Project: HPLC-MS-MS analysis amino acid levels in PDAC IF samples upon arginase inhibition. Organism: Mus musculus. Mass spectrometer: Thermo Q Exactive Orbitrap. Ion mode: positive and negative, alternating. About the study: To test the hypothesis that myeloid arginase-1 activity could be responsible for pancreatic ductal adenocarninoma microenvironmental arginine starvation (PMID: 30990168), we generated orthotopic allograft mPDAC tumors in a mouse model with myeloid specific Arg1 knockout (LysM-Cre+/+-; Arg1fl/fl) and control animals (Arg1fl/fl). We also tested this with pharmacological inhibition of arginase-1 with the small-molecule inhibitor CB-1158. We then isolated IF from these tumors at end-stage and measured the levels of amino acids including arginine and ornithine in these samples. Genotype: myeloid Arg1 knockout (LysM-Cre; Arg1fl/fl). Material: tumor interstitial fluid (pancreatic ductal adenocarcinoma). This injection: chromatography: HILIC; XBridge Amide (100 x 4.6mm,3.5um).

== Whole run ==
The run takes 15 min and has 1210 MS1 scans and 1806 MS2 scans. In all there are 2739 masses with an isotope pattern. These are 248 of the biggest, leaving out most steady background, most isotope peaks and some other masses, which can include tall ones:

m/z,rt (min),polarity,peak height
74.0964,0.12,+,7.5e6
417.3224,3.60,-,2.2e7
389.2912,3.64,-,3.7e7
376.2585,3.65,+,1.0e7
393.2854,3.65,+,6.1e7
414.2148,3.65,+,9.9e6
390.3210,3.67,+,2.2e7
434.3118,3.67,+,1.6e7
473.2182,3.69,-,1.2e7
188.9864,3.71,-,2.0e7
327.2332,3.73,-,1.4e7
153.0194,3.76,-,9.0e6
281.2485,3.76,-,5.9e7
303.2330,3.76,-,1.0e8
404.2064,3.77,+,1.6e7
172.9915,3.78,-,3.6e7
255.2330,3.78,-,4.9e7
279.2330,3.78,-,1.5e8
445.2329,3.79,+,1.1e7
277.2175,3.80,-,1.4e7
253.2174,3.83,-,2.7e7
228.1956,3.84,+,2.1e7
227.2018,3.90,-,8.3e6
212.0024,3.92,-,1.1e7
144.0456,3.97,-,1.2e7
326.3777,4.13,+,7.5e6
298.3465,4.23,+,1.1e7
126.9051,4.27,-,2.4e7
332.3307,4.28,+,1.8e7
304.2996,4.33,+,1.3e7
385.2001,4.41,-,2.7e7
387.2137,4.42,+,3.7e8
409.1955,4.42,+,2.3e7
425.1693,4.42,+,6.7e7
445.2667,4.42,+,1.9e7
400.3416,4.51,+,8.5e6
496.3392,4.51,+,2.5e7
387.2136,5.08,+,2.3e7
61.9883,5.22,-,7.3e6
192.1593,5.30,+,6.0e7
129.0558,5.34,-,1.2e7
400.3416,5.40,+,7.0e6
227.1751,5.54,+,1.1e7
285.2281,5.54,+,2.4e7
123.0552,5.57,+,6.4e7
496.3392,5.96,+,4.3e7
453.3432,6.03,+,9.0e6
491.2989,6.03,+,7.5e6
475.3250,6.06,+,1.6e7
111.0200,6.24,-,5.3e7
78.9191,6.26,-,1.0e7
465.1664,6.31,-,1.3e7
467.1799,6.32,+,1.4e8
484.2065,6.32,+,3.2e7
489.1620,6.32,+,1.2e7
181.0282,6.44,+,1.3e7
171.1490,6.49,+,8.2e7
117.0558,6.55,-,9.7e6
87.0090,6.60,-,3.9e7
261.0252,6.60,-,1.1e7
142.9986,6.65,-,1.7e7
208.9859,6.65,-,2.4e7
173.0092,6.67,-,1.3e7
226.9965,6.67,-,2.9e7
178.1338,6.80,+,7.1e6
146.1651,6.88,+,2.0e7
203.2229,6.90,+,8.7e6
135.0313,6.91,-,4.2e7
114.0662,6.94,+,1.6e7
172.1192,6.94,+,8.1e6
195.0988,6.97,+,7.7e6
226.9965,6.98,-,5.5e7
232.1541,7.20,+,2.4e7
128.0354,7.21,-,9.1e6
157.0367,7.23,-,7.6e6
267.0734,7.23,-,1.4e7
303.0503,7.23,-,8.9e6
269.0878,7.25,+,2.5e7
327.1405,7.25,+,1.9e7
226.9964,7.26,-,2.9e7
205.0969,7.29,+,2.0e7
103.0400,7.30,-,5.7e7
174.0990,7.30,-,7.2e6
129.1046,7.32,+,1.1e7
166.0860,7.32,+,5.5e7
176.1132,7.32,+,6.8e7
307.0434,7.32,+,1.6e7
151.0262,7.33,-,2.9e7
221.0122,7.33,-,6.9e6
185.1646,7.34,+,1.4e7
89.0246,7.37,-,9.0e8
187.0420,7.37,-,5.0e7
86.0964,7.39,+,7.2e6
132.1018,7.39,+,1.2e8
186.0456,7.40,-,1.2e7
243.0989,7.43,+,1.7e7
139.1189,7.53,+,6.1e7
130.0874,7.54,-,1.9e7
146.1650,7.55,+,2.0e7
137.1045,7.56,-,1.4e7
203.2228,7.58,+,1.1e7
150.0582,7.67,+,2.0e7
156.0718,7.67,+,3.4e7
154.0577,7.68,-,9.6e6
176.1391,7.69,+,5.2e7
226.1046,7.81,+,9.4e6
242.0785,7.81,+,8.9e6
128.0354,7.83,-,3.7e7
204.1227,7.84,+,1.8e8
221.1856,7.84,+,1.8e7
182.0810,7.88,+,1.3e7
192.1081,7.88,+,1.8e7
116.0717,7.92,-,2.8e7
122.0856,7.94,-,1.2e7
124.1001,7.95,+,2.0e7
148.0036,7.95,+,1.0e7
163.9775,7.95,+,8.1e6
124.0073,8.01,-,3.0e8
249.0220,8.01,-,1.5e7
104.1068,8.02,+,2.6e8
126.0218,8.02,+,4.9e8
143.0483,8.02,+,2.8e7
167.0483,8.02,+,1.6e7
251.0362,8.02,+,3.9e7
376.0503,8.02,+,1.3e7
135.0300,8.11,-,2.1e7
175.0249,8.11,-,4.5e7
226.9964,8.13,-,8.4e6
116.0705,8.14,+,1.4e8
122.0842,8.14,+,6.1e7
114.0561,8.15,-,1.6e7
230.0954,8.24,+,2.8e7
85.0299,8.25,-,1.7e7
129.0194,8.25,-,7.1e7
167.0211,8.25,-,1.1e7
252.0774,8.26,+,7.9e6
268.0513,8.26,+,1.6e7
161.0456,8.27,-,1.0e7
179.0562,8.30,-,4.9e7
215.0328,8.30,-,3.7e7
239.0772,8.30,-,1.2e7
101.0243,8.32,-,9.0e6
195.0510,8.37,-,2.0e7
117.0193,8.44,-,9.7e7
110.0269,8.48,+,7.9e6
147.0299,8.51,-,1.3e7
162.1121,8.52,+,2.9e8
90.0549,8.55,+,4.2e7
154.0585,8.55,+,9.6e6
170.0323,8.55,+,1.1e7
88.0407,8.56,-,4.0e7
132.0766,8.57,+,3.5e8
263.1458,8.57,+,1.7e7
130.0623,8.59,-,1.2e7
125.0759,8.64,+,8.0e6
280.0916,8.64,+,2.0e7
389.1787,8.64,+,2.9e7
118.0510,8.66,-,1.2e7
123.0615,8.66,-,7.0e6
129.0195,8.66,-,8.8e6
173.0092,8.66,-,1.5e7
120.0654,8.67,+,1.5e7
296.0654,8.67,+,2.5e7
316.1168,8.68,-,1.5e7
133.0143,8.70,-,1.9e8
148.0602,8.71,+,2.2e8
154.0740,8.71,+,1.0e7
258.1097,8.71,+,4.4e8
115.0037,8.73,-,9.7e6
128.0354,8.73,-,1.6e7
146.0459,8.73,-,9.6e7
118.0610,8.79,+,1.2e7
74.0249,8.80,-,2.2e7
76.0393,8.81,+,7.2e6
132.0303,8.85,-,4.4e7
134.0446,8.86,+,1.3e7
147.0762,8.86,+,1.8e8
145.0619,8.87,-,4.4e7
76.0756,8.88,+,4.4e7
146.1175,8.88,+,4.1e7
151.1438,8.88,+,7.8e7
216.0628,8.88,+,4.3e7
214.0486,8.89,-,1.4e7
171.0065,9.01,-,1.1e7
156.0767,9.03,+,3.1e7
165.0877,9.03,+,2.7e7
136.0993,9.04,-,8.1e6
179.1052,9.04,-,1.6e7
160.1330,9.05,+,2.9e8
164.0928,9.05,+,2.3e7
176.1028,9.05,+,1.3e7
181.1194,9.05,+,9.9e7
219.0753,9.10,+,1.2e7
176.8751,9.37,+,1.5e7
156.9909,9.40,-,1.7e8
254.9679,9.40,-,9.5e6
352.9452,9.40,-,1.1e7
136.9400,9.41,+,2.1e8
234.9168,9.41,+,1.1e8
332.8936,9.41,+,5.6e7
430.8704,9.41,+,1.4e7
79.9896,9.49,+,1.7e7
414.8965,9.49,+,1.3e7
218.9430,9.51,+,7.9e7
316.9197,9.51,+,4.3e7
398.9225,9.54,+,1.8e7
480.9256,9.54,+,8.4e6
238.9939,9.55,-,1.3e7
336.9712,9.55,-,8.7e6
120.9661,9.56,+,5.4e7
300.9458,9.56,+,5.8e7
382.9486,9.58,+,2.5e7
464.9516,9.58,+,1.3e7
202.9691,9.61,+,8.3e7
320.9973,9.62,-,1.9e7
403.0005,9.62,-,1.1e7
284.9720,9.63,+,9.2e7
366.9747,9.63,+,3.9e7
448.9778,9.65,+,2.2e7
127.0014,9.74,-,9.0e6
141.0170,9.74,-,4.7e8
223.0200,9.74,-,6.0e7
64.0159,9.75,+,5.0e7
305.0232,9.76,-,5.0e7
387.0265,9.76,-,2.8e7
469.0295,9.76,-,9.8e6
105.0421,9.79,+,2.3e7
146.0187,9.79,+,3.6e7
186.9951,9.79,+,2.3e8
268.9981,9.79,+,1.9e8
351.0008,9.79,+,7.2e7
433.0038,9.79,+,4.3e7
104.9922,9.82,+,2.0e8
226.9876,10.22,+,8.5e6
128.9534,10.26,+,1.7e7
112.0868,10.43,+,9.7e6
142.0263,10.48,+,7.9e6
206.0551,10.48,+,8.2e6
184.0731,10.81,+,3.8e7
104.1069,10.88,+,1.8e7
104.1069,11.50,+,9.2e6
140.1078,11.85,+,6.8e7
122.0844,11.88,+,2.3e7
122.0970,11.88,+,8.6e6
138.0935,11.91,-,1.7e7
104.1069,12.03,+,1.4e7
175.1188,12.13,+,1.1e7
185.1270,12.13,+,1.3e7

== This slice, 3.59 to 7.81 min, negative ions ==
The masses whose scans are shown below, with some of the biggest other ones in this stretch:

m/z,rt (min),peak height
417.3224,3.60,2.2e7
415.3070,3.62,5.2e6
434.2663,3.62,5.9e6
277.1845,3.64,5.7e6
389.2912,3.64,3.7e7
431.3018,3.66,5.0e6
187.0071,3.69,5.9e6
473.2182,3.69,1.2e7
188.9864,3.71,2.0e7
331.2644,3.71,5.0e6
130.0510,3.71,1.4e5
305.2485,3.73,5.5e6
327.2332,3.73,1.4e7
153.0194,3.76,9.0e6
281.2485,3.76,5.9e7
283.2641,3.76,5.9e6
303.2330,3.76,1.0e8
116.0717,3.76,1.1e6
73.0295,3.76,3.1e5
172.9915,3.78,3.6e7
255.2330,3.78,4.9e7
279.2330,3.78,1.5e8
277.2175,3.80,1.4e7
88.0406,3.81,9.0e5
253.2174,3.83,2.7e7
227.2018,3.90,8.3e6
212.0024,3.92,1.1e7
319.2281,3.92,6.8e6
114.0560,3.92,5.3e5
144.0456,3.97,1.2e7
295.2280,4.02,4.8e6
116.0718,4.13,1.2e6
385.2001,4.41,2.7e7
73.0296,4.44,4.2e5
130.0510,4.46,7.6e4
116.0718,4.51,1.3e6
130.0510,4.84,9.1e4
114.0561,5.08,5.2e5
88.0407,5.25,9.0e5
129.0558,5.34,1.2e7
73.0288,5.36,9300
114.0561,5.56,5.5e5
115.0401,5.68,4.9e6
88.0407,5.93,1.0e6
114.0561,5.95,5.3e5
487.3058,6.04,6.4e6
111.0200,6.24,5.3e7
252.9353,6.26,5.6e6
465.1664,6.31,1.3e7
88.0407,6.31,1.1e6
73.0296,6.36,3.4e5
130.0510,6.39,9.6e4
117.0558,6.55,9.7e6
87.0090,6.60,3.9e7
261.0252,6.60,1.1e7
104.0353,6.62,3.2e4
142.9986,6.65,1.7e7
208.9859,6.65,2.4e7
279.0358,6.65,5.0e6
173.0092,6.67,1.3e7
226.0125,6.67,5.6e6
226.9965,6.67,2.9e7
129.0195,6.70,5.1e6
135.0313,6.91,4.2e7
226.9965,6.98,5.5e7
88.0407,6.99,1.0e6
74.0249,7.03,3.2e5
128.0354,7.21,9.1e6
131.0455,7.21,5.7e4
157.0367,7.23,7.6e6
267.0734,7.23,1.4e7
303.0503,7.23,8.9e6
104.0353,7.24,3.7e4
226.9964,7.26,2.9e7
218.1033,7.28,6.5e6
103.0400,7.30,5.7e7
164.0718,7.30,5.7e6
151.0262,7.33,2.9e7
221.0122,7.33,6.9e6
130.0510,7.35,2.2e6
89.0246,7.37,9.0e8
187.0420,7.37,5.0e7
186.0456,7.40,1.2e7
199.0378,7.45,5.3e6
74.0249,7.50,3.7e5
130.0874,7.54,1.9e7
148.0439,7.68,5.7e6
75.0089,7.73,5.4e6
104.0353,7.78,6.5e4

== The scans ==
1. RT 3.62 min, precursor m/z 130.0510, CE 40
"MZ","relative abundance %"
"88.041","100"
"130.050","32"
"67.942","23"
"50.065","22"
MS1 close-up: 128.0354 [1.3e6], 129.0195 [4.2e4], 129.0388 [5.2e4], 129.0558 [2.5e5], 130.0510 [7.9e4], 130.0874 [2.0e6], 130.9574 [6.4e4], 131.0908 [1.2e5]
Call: Composition C5H8NO3-; not identified further.
Assigned peaks: 88.041 = C3H6NO2- (C2H2O lost); 130.050 = C5H8NO3- (precursor)

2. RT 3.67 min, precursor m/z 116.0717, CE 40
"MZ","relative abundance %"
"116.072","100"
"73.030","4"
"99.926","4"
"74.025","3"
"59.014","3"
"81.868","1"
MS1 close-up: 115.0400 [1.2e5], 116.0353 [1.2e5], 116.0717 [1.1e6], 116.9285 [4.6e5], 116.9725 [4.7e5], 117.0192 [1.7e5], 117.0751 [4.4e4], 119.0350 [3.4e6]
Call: Composition C5H10NO2-; not identified further.
Assigned peaks: 59.014 = C2H3O2- (C3H7N lost); 73.030 = C3H5O2- (C2H5N lost); 74.025 = C2H4NO2- (C3H6 lost); 116.072 = C5H10NO2- (precursor)

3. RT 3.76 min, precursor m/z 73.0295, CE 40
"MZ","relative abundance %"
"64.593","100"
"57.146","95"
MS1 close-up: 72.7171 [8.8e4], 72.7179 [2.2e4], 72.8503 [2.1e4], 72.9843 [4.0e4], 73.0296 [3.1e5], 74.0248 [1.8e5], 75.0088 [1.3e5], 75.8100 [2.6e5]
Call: Tentative composition C3H5O2-. May be an in-source fragment. Much of the strong signal is not assigned to this ion.

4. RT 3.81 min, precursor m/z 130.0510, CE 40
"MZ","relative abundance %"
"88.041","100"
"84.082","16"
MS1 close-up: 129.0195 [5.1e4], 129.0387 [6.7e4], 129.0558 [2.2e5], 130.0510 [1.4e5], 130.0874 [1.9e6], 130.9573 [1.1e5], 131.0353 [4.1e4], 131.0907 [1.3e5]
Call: Composition C5H8NO3-; not identified further. Class: Carboxylic acids and derivatives. The spectrum may be mixed.
Assigned peaks: 88.041 = C3H6NO2- (C2H2O lost)

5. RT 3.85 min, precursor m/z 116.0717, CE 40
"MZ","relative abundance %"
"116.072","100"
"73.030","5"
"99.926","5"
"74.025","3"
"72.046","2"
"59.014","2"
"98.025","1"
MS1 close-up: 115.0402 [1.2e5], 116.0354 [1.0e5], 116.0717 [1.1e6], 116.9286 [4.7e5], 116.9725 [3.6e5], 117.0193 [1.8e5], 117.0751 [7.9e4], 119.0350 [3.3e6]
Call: Composition C5H10NO2-; not identified further. Class: Carboxylic acids and derivatives.
Assigned peaks: 59.014 = C2H3O2- (C3H7N lost); 72.046 = C3H6NO- (C2H4O lost); 73.030 = C3H5O2- (C2H5N lost); 74.025 = C2H4NO2- (C3H6 lost); 116.072 = C5H10NO2- (precursor)

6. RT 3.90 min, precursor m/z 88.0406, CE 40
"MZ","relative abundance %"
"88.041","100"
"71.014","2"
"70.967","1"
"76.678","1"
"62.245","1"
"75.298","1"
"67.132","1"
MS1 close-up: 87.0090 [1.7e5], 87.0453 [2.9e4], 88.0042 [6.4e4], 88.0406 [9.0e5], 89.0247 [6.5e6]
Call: Tentative composition C3H6NO2-. May be an in-source fragment.

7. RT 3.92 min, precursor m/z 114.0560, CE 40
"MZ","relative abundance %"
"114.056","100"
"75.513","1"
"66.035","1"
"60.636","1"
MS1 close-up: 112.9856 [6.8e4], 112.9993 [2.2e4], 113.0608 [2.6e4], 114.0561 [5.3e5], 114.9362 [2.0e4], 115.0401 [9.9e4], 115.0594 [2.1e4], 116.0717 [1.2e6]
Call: Composition C5H8NO2-; not identified further. This scan alone may not settle the call.

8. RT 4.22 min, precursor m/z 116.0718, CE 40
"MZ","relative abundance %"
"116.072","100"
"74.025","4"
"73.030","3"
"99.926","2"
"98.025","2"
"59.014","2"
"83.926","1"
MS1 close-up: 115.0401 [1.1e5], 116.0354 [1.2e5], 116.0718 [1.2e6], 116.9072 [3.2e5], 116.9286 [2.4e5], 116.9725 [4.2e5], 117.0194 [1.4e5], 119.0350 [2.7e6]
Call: Composition C5H10NO2-; not identified further. Class: Carboxylic acids and derivatives.
Assigned peaks: 59.014 = C2H3O2- (C3H7N lost); 73.030 = C3H5O2- (C2H5N lost); 74.025 = C2H4NO2- (C3H6 lost); 116.072 = C5H10NO2- (precursor)

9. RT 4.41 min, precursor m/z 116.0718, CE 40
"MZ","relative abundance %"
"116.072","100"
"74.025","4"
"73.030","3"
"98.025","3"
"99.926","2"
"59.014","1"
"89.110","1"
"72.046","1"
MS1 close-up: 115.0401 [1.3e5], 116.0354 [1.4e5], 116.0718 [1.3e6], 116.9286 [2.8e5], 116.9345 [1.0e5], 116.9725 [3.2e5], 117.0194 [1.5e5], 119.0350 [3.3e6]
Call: Composition C5H10NO2-; not identified further. Class: Carboxylic acids and derivatives.
Assigned peaks: 59.014 = C2H3O2- (C3H7N lost); 72.046 = C3H6NO- (C2H4O lost); 73.030 = C3H5O2- (C2H5N lost); 74.025 = C2H4NO2- (C3H6 lost); 116.072 = C5H10NO2- (precursor)

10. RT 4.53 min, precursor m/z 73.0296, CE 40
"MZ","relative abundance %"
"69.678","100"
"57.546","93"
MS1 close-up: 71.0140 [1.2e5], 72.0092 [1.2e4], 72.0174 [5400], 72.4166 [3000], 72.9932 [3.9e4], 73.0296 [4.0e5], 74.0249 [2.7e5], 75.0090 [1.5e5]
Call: Tentative composition C3H5O2-. May be an in-source fragment. Much of the strong signal is not assigned to this ion.

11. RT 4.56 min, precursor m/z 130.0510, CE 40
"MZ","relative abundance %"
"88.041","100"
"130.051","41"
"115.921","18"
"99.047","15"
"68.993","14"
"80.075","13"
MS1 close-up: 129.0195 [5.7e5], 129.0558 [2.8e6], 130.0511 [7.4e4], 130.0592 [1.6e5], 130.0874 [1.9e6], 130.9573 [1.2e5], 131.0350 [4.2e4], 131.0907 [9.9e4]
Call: Composition C5H8NO3-; not identified further.
Assigned peaks: 88.041 = C3H6NO2- (C2H2O lost); 130.051 = C5H8NO3- (precursor)

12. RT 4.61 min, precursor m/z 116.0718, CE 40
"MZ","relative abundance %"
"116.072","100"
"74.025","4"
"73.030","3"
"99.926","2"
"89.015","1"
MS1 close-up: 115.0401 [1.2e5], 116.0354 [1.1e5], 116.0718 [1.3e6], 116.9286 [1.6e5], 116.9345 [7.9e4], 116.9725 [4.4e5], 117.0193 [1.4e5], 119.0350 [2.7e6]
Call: Composition C5H10NO2-; not identified further. Class: Carboxylic acids and derivatives.
Assigned peaks: 73.030 = C3H5O2- (C2H5N lost); 74.025 = C2H4NO2- (C3H6 lost); 116.072 = C5H10NO2- (precursor)

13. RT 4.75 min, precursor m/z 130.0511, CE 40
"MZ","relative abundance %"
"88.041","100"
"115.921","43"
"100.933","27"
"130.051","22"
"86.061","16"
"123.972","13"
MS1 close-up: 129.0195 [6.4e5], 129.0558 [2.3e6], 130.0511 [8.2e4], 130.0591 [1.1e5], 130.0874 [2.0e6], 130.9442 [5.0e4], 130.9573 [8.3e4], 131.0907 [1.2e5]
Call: Composition C5H8NO3-; not identified further. Class: Carboxylic acids and derivatives. This scan alone may not settle the call. The spectrum may be mixed.
Assigned peaks: 86.061 = C4H8NO- (CO2 lost); 88.041 = C3H6NO2- (C2H2O lost); 130.051 = C5H8NO3- (precursor)

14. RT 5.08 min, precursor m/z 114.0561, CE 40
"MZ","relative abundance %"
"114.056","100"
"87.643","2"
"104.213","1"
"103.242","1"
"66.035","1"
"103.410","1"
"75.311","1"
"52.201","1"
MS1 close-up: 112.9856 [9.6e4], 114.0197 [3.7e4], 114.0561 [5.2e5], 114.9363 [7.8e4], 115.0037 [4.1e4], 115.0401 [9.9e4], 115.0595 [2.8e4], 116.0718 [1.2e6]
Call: Composition C5H8NO2-; not identified further. This scan alone may not settle the call.

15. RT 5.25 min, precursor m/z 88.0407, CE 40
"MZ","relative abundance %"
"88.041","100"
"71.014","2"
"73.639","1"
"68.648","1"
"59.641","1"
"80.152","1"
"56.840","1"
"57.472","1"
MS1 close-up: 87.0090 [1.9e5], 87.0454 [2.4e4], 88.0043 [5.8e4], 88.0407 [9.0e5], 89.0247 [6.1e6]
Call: Tentative composition C3H6NO2-. May be an in-source fragment.

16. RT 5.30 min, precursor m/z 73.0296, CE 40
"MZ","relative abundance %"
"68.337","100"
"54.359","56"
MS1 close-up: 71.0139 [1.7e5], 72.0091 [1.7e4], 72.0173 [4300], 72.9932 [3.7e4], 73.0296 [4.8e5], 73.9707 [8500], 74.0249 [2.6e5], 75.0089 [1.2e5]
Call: Tentative composition C3H5O2-. May be an in-source fragment. Much of the strong signal is not assigned to this ion.

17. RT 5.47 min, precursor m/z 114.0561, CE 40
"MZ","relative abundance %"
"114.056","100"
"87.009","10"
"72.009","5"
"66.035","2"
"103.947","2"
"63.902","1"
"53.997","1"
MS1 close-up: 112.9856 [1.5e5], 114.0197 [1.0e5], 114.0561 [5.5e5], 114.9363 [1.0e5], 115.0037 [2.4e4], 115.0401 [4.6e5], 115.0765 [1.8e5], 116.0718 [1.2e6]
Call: Tentative composition C5H8NO2-.

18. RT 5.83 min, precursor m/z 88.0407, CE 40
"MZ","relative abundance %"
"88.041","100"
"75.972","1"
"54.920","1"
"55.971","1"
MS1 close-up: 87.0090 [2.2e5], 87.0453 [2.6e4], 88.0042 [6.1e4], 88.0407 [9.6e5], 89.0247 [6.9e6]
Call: Tentative composition C3H6NO2-. May be an in-source fragment.

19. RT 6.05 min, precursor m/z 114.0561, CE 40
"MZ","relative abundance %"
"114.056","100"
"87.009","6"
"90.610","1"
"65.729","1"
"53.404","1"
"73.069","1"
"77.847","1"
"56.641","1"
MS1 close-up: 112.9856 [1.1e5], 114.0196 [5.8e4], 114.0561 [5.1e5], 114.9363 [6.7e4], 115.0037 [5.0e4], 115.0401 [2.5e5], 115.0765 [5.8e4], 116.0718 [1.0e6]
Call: Composition C5H8NO2-; not identified further. This scan alone may not settle the call.

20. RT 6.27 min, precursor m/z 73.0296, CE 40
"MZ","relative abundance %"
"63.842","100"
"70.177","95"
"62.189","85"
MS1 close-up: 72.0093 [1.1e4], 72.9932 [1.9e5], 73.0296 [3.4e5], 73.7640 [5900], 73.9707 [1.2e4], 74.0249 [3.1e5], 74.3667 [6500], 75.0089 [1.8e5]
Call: Composition C3H5O2-; not identified further. May be an in-source fragment. Much of the strong signal is not assigned to this ion.

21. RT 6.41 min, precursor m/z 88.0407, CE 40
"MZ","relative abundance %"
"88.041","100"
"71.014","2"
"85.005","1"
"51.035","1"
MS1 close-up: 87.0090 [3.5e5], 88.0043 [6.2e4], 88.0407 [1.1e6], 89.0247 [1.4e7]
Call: Tentative composition C3H6NO2-.

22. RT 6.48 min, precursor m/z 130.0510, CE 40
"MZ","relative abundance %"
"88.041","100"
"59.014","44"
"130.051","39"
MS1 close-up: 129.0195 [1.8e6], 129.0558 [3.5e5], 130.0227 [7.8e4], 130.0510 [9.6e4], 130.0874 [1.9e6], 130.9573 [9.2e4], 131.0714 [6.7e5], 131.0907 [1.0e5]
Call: Tentative composition C5H8NO3-. This scan alone may not settle the call. The spectrum may be mixed.
Assigned peaks: 59.014 = C2H3O2- (C3H5NO lost); 88.041 = C3H6NO2- (C2H2O lost); 130.051 = C5H8NO3- (precursor)

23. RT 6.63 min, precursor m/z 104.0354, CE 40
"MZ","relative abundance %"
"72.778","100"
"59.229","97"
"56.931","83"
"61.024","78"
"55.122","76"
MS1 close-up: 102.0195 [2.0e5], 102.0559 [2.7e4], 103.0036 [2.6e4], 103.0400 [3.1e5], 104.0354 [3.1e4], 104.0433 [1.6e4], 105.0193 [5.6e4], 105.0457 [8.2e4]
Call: Tentative composition C3H6NO3-. This scan alone may not settle the call. Much of the strong signal is not assigned to this ion.

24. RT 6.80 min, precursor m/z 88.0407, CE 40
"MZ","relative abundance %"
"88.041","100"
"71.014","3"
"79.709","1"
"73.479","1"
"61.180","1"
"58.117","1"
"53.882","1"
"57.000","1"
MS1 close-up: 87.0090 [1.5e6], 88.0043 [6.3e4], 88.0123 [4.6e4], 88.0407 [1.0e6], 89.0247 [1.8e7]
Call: Composition C3H6NO2-; not identified further.

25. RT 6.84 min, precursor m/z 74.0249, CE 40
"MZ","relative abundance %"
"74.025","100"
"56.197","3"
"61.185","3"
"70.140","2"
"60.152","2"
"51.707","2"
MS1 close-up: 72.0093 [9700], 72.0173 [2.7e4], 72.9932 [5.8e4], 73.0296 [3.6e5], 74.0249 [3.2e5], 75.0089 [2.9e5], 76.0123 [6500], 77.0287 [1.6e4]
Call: Composition C2H4NO2-; not identified further. May be an in-source fragment.

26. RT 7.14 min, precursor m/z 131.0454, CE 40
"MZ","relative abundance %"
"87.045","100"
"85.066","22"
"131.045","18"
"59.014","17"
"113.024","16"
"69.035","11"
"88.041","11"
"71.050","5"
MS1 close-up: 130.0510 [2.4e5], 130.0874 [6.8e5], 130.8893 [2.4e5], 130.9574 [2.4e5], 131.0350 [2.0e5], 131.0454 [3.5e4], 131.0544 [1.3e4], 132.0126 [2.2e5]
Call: By mass alone: 88.041 C3H6NO2-, 87.045 C4H7O2-, 59.014 C2H3O2-. The spectrum may be mixed.

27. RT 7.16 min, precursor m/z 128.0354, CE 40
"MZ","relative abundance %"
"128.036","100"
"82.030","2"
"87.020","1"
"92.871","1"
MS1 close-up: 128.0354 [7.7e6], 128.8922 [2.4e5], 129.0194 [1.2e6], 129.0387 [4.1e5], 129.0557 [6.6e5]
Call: Tentative composition C5H6NO3-.

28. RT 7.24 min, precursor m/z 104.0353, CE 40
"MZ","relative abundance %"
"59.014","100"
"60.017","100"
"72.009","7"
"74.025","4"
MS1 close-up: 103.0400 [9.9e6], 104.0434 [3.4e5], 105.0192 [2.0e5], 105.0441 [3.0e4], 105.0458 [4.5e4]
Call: Precursor loses CH3NO to 59.014. By mass alone: 72.009 C2H2NO2-, 59.014 C2H3O2-. The spectrum may be mixed.

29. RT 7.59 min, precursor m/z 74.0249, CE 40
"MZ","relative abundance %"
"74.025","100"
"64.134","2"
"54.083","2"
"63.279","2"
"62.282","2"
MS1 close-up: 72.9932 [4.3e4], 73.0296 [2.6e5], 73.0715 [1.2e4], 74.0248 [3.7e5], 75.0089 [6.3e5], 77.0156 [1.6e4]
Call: Composition C2H4NO2-; not identified further. May be an in-source fragment.

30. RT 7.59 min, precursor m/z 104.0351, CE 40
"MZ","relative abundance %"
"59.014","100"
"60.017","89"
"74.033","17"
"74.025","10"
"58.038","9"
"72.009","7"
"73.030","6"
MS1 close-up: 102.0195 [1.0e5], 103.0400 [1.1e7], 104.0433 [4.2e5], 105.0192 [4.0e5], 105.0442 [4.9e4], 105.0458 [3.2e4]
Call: Precursor loses CH3NO to 59.014. By mass alone: 74.025 C2H4NO2-, 73.030 C3H5O2-, 72.009 C2H2NO2-, 59.014 C2H3O2-. The spectrum may be mixed.

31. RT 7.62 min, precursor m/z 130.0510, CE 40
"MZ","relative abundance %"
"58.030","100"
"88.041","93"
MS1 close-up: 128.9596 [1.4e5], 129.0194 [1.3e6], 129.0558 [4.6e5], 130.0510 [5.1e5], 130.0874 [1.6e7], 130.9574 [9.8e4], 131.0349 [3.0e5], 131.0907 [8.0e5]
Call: Composition C5H8NO3-; not identified further. Class: Carboxylic acids and derivatives. The spectrum may be mixed.
Assigned peaks: 58.030 = C2H4NO- (C3H4O2 lost); 88.041 = C3H6NO2- (C2H2O lost)

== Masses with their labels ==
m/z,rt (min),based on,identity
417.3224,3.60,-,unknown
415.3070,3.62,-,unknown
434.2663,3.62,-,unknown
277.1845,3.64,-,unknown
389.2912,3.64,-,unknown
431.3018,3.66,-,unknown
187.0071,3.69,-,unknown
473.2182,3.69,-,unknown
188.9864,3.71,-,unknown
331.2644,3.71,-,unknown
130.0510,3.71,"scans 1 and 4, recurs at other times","C5H8NO3- (perhaps background, or a peak's tail)"
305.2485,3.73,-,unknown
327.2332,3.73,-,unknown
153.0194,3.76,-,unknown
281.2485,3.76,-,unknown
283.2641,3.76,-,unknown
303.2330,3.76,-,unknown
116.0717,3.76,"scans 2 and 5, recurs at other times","C5H10NO2- (perhaps background, or a peak's tail)"
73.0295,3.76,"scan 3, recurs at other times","tentatively C3H5O2- (the spectrum may be mixed) (perhaps background, or a peak's tail)"
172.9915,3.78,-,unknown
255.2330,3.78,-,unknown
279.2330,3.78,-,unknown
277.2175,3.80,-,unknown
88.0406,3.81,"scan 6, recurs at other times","tentatively C3H6NO2- (perhaps background, or a peak's tail)"
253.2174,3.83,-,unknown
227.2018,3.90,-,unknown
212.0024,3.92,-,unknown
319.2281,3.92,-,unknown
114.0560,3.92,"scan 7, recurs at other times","probably C5H8NO2- (perhaps background, or a peak's tail)"
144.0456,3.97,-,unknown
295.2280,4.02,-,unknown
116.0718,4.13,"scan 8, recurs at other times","C5H10NO2- (perhaps background, or a peak's tail)"
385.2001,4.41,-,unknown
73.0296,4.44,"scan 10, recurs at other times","tentatively C3H5O2- (the spectrum may be mixed) (perhaps background, or a peak's tail)"
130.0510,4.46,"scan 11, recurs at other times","C5H8NO3- (perhaps background, or a peak's tail)"
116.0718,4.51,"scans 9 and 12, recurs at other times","C5H10NO2- (perhaps background, or a peak's tail)"
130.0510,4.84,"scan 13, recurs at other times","probably C5H8NO3- (the spectrum may be mixed) (perhaps background, or a peak's tail)"
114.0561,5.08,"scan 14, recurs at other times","probably C5H8NO2- (perhaps background, or a peak's tail)"
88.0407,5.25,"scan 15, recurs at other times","tentatively C3H6NO2- (perhaps background, or a peak's tail)"
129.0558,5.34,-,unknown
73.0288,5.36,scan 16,tentatively C3H5O2- (the spectrum may be mixed)
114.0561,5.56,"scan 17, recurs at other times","tentatively C5H8NO2- (perhaps background, or a peak's tail)"
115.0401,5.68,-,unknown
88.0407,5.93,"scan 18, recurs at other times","tentatively C3H6NO2- (perhaps background, or a peak's tail)"
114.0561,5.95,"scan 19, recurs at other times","probably C5H8NO2- (perhaps background, or a peak's tail)"
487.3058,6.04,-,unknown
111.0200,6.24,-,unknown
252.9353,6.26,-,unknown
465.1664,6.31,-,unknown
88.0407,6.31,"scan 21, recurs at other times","tentatively C3H6NO2- (perhaps background, or a peak's tail)"
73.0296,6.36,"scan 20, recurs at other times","probably C3H5O2- (the spectrum may be mixed) (perhaps background, or a peak's tail)"
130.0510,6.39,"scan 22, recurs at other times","tentatively C5H8NO3- (the spectrum may be mixed) (perhaps background, or a peak's tail)"
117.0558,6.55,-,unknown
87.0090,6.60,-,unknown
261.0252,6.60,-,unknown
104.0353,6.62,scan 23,tentatively C3H6NO3- (the spectrum may be mixed)
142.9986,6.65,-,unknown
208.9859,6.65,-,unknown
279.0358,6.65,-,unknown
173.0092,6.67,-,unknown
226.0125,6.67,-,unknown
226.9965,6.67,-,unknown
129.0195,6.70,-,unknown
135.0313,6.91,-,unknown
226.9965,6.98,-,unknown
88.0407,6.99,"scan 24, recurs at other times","probably C3H6NO2- (perhaps background, or a peak's tail)"
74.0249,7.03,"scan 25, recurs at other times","probably C2H4NO2- (perhaps background, or a peak's tail)"
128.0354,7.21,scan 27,tentatively C5H6NO3-
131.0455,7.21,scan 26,unknown
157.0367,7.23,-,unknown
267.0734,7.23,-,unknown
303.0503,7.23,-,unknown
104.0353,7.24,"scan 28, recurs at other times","unknown (perhaps background, or a peak's tail)"
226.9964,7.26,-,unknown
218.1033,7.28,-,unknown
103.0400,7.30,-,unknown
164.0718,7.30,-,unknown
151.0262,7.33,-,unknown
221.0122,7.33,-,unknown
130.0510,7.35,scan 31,C5H8NO3- (the spectrum may be mixed)
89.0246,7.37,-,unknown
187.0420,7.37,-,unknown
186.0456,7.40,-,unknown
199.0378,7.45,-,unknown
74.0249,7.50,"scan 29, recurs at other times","probably C2H4NO2- (perhaps background, or a peak's tail)"
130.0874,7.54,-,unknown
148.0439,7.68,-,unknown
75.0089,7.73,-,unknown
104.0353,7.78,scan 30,unknown